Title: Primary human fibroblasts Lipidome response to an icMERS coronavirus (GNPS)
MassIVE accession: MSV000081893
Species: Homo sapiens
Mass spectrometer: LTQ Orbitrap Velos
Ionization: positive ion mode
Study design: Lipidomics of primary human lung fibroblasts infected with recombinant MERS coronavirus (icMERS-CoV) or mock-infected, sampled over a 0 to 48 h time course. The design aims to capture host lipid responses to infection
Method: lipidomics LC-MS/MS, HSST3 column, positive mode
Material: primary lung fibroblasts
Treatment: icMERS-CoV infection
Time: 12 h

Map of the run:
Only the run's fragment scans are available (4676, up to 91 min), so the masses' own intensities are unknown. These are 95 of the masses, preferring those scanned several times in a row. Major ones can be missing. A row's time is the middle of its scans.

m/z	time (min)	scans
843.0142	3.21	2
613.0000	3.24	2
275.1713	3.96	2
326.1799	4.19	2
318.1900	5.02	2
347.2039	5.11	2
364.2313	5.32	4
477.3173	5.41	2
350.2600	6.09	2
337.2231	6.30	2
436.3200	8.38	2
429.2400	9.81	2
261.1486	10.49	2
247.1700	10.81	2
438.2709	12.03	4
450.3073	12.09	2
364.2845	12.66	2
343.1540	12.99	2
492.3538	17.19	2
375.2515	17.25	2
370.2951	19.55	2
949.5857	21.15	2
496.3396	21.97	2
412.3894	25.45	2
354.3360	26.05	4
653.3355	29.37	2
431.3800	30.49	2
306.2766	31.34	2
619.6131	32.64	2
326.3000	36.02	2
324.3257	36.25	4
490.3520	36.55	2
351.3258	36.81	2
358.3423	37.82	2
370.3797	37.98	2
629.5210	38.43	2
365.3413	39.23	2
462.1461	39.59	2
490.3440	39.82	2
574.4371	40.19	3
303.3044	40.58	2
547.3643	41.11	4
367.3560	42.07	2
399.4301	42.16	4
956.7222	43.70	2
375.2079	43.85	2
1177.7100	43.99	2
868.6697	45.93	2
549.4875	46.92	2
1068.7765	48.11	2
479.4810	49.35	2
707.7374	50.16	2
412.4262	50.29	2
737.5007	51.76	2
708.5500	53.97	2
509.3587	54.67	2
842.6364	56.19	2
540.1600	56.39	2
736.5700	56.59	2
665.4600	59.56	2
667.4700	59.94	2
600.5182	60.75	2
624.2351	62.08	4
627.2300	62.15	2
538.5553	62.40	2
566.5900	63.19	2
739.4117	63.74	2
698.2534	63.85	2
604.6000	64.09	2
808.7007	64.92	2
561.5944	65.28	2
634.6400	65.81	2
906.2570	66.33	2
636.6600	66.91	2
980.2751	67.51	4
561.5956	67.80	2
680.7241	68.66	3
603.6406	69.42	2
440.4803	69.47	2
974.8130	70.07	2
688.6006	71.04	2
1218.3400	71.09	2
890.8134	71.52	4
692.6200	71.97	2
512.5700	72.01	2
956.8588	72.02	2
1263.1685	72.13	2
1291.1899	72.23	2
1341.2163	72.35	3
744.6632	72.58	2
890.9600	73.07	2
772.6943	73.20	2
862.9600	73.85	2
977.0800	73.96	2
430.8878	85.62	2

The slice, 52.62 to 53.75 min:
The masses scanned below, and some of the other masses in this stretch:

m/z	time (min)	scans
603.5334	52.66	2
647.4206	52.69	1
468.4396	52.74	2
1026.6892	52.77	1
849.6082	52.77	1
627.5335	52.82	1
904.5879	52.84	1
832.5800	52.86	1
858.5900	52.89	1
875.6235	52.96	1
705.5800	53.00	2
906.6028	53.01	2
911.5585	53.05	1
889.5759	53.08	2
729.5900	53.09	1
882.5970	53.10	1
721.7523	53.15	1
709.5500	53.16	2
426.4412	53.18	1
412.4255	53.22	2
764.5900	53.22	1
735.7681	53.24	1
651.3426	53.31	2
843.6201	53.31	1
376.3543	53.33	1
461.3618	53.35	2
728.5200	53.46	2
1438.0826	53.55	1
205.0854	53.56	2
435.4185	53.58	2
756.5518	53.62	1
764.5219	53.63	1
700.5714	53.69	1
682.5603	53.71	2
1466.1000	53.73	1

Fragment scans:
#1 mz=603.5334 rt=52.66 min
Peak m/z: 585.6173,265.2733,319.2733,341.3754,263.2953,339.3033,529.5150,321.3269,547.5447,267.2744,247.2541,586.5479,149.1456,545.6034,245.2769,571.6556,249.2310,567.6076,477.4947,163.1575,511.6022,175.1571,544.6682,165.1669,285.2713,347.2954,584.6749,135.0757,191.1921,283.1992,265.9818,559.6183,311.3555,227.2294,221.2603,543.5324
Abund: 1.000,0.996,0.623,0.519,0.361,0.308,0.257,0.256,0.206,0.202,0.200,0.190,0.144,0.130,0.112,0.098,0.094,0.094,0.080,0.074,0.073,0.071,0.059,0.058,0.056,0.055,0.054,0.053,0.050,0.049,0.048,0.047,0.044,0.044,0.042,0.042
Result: Ion formula probably C39H71O4+.

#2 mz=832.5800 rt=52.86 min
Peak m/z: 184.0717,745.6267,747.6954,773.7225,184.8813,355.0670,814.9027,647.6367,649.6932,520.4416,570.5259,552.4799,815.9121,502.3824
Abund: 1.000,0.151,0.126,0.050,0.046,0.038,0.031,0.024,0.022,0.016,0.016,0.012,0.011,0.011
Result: PC 40:7, C48H82NO8P, [M+H]+; phosphatidylcholine by its class-specific fragments.
Peak formulas, by exact mass:
- 184.0717 C5H15NO4P+

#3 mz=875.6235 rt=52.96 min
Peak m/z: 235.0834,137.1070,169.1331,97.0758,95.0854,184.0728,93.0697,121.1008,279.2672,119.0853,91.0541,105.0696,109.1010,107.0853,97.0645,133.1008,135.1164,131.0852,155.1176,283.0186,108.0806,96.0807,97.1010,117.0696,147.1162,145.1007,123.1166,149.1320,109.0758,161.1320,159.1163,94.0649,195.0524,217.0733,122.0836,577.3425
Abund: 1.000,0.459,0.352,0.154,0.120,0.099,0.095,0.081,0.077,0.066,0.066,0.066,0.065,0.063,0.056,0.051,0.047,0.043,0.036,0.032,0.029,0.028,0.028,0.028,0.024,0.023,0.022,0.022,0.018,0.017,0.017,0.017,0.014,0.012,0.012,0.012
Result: Small ions: 137.1070 C8H13N2+, 133.1008 C10H13+, 121.1008 C9H13+, 119.0853 C9H11+, 109.1010 C8H13+, 107.0853 C8H11+, 105.0696 C8H9+, 97.0758 C5H9N2+, 95.0854 C7H11+, 93.0697 C7H9+, 91.0541 C7H7+. No confident formula. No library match.

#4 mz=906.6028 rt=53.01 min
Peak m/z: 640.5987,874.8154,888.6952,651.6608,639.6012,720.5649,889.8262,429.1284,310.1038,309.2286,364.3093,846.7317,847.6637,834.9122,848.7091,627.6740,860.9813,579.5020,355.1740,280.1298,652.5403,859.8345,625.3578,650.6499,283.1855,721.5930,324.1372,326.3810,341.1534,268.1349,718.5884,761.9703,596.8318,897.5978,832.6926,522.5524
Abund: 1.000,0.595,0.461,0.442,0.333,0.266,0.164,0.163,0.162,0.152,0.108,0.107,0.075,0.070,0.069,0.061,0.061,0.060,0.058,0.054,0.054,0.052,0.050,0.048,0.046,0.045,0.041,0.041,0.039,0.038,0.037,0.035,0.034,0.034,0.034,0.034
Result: Ion formula probably C47H89NO13P+. This ion alone may not settle the call. Confidence 0.83.
Peak formulas, by exact mass:
- 652.5403 C39H75NO4P+
- 651.6608 C43H87O3+
- 355.1740 C18H27O7+
- 310.1038 C11H21NO7P+
- 280.1298 C11H23NO5P+

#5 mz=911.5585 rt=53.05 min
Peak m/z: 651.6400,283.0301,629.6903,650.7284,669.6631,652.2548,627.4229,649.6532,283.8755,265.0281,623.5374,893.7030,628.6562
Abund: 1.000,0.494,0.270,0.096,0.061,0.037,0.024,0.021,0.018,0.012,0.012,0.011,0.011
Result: Probably PI 38:3, C47H85O13P, as [M+Na]+. This scan alone may not settle the call. Confidence 0.71.

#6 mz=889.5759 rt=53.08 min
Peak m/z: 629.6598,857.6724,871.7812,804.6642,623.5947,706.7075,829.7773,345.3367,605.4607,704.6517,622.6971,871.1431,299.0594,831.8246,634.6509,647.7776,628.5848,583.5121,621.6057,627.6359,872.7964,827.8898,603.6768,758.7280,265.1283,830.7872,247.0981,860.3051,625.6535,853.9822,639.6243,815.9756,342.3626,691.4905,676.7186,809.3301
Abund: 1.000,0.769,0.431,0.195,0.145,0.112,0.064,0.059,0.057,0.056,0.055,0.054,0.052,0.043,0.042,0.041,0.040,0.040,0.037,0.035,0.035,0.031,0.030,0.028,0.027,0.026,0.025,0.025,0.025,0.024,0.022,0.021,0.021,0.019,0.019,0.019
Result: Elutes with scan 5, and the two masses fit one molecule, C47H85O13P, as [M+Na]+ there and [M+H]+ here. So this ion is probably C47H86O13P+.

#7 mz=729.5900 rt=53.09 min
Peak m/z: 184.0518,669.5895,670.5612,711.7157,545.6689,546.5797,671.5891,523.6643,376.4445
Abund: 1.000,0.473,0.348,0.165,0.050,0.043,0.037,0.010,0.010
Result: Tentatively the lipid SM 36:2;O2 (C41H81N2O6P, [M+H]+). This scan alone may not settle the call. Confidence 0.69.

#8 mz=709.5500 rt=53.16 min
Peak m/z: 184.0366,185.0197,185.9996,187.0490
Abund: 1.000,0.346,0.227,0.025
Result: Tentatively the lipid PC 29:0 (C37H74NO8P, [M+NH4]+). This scan alone may not settle the call. Confidence 0.64.
Peak formulas, by exact mass:
- 184.0366 C4H11NO5P+

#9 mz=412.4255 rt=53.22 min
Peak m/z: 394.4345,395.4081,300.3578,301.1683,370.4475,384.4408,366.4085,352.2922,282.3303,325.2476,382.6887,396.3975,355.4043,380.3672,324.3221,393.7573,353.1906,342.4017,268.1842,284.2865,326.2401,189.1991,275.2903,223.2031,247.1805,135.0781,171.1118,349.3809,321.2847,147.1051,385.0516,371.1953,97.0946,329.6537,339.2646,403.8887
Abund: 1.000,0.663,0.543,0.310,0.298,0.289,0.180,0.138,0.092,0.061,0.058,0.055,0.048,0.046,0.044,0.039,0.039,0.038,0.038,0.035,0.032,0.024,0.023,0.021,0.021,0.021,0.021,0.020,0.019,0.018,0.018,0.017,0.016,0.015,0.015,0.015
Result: Ion formula probably C25H54N3O+. This scan alone may not settle the call. Some main peaks are unassigned, so the spectrum may be mixed.

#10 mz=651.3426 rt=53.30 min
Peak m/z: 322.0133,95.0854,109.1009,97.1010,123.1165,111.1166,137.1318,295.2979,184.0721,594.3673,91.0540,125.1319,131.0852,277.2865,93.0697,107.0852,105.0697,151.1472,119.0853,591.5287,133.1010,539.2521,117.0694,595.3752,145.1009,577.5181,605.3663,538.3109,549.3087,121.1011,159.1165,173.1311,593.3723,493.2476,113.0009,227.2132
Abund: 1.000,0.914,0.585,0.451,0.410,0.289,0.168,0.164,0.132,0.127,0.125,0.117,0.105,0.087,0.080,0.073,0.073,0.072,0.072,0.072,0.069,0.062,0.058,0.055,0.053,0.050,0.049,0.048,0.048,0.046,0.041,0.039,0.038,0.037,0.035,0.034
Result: Small ions: 151.1472 C11H19+, 145.1009 C11H13+, 137.1318 C10H17+, 133.1010 C10H13+, 131.0852 C10H11+, 125.1319 C9H17+, 123.1165 C9H15+, 119.0853 C9H11+, 117.0694 C9H9+, 111.1166 C8H15+, 109.1009 C8H13+, 107.0852 C8H11+, 105.0697 C8H9+, 97.1010 C7H13+, 95.0854 C7H11+, 93.0697 C7H9+, 91.0540 C7H7+. No confident formula. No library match.

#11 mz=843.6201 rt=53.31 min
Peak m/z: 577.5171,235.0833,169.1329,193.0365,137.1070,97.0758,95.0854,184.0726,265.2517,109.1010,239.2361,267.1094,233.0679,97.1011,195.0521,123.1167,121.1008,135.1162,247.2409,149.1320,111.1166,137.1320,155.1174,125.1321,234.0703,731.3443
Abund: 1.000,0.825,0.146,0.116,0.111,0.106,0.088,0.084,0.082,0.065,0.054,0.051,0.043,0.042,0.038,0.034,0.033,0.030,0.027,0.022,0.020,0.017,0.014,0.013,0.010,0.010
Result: Small ions: 137.1070 C8H13N2+, 109.1010 C8H13+, 97.0758 C5H9N2+, 95.0854 C7H11+. No confident formula. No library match.

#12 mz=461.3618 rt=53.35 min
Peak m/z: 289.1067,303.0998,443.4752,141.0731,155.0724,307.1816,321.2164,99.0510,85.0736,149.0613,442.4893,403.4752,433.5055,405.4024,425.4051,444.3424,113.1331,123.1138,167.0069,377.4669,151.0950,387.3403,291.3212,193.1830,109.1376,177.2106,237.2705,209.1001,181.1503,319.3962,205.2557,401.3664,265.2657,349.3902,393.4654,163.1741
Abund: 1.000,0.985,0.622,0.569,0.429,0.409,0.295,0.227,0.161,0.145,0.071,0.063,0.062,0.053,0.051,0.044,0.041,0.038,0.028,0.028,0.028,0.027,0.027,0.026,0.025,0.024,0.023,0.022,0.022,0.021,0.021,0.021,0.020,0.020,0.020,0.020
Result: The ion is C29H49O4+. This scan alone may not settle the call. Some main peaks are unassigned, so the spectrum may be mixed.

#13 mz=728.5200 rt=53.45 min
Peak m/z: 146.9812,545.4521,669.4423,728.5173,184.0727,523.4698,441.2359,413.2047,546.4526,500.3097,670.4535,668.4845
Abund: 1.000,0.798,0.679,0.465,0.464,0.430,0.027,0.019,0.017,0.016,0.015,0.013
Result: Likely formula C38H76NO8P ([M+Na]+, ion C38H76NNaO8P+). Confidence 0.89. Class: Glycerophospholipids.
Peak formulas, by exact mass:
- 728.5173 precursor
- 669.4423 C35H67NaO8P+ (loss of C3H9N)
- 146.9812 C2H5NaO4P+

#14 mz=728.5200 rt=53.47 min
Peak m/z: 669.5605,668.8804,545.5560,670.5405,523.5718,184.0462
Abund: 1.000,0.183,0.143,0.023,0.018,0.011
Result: The ion is C38H76NNaO8P+. This scan alone may not settle the call. Some main peaks are unassigned, so the spectrum may be mixed.

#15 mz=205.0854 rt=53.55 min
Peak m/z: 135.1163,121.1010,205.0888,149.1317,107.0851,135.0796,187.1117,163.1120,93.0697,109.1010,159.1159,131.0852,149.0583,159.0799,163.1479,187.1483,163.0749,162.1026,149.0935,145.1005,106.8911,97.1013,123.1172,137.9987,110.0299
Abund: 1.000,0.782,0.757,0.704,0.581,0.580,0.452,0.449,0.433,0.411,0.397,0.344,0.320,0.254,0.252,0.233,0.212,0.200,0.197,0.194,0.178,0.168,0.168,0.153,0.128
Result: The ion is C12H13O3+.

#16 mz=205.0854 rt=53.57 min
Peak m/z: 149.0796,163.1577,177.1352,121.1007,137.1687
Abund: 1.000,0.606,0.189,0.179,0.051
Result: The ion is C12H13O3+. This scan alone may not settle the call. Some main peaks are unassigned, so the spectrum may be mixed.

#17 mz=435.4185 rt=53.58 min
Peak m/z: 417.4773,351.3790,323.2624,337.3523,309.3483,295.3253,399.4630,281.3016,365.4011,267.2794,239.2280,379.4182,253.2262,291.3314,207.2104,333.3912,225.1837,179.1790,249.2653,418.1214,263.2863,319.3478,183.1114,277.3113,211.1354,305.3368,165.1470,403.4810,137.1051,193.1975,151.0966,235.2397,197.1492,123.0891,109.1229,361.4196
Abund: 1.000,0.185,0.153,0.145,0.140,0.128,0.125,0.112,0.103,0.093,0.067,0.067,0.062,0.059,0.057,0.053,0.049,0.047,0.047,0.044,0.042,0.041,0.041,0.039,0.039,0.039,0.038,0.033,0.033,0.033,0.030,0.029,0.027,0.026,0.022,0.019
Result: The ion is C29H55O2+. This scan alone may not settle the call. Some main peaks are unassigned, so the spectrum may be mixed.

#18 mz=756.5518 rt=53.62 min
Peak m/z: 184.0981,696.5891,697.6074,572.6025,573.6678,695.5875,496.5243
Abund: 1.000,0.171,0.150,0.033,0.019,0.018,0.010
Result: Ion formula probably C42H79NO8P+. This scan alone may not settle the call.

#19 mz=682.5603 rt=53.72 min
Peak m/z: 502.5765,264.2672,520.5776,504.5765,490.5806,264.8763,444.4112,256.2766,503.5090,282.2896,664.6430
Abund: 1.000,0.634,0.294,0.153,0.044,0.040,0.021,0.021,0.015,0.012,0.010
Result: The ion is C40H76NO7+. This scan alone may not settle the call. Some main peaks are unassigned, so the spectrum may be mixed.

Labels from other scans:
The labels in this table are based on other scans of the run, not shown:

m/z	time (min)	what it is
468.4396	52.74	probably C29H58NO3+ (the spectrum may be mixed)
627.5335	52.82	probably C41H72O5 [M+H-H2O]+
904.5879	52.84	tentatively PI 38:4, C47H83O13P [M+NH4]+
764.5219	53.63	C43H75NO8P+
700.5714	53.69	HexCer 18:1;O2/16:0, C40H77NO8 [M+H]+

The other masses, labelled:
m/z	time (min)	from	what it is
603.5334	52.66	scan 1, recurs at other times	tentatively C39H71O4+ (perhaps background, or a peak's tail)
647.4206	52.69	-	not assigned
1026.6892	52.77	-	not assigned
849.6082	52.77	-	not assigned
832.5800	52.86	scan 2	PC 40:7, C48H82NO8P [M+H]+
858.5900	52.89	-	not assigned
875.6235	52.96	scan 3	not assigned
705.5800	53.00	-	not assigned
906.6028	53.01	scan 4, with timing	probably [M+NH4]+ of the molecule that gives 911.5585 (likely PI 38:3)
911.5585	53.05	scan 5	likely PI 38:3, C47H85O13P [M+Na]+
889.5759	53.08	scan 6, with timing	probably [M+H]+ of the molecule that gives 911.5585 (likely PI 38:3)
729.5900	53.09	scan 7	tentatively SM 36:2;O2, C41H81N2O6P [M+H]+
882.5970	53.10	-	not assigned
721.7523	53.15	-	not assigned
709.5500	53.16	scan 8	tentatively PC 29:0, C37H74NO8P [M+NH4]+
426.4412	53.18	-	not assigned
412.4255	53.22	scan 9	tentatively C25H54N3O+ (the spectrum may be mixed)
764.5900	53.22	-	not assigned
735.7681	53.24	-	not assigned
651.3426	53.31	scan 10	not assigned
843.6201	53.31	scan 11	not assigned
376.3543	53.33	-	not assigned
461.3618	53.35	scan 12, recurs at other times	probably C29H49O4+ (the spectrum may be mixed) (perhaps background, or a peak's tail)
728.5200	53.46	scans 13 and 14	probably C38H76NO8P [M+Na]+
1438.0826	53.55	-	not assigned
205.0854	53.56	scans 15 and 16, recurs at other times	probably C12H13O3+ (perhaps background, or a peak's tail)
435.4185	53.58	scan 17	probably C29H55O2+ (the spectrum may be mixed)
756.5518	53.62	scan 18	tentatively C42H79NO8P+
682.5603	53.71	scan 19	probably C40H76NO7+ (the spectrum may be mixed)
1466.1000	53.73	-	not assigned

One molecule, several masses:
- At 53.05 min, 3 masses probably come from one molecule, likely PI 38:3 (C47H85O13P): 911.5585 [M+Na]+, 889.5759 [M+H]+ and 906.6028 [M+NH4]+.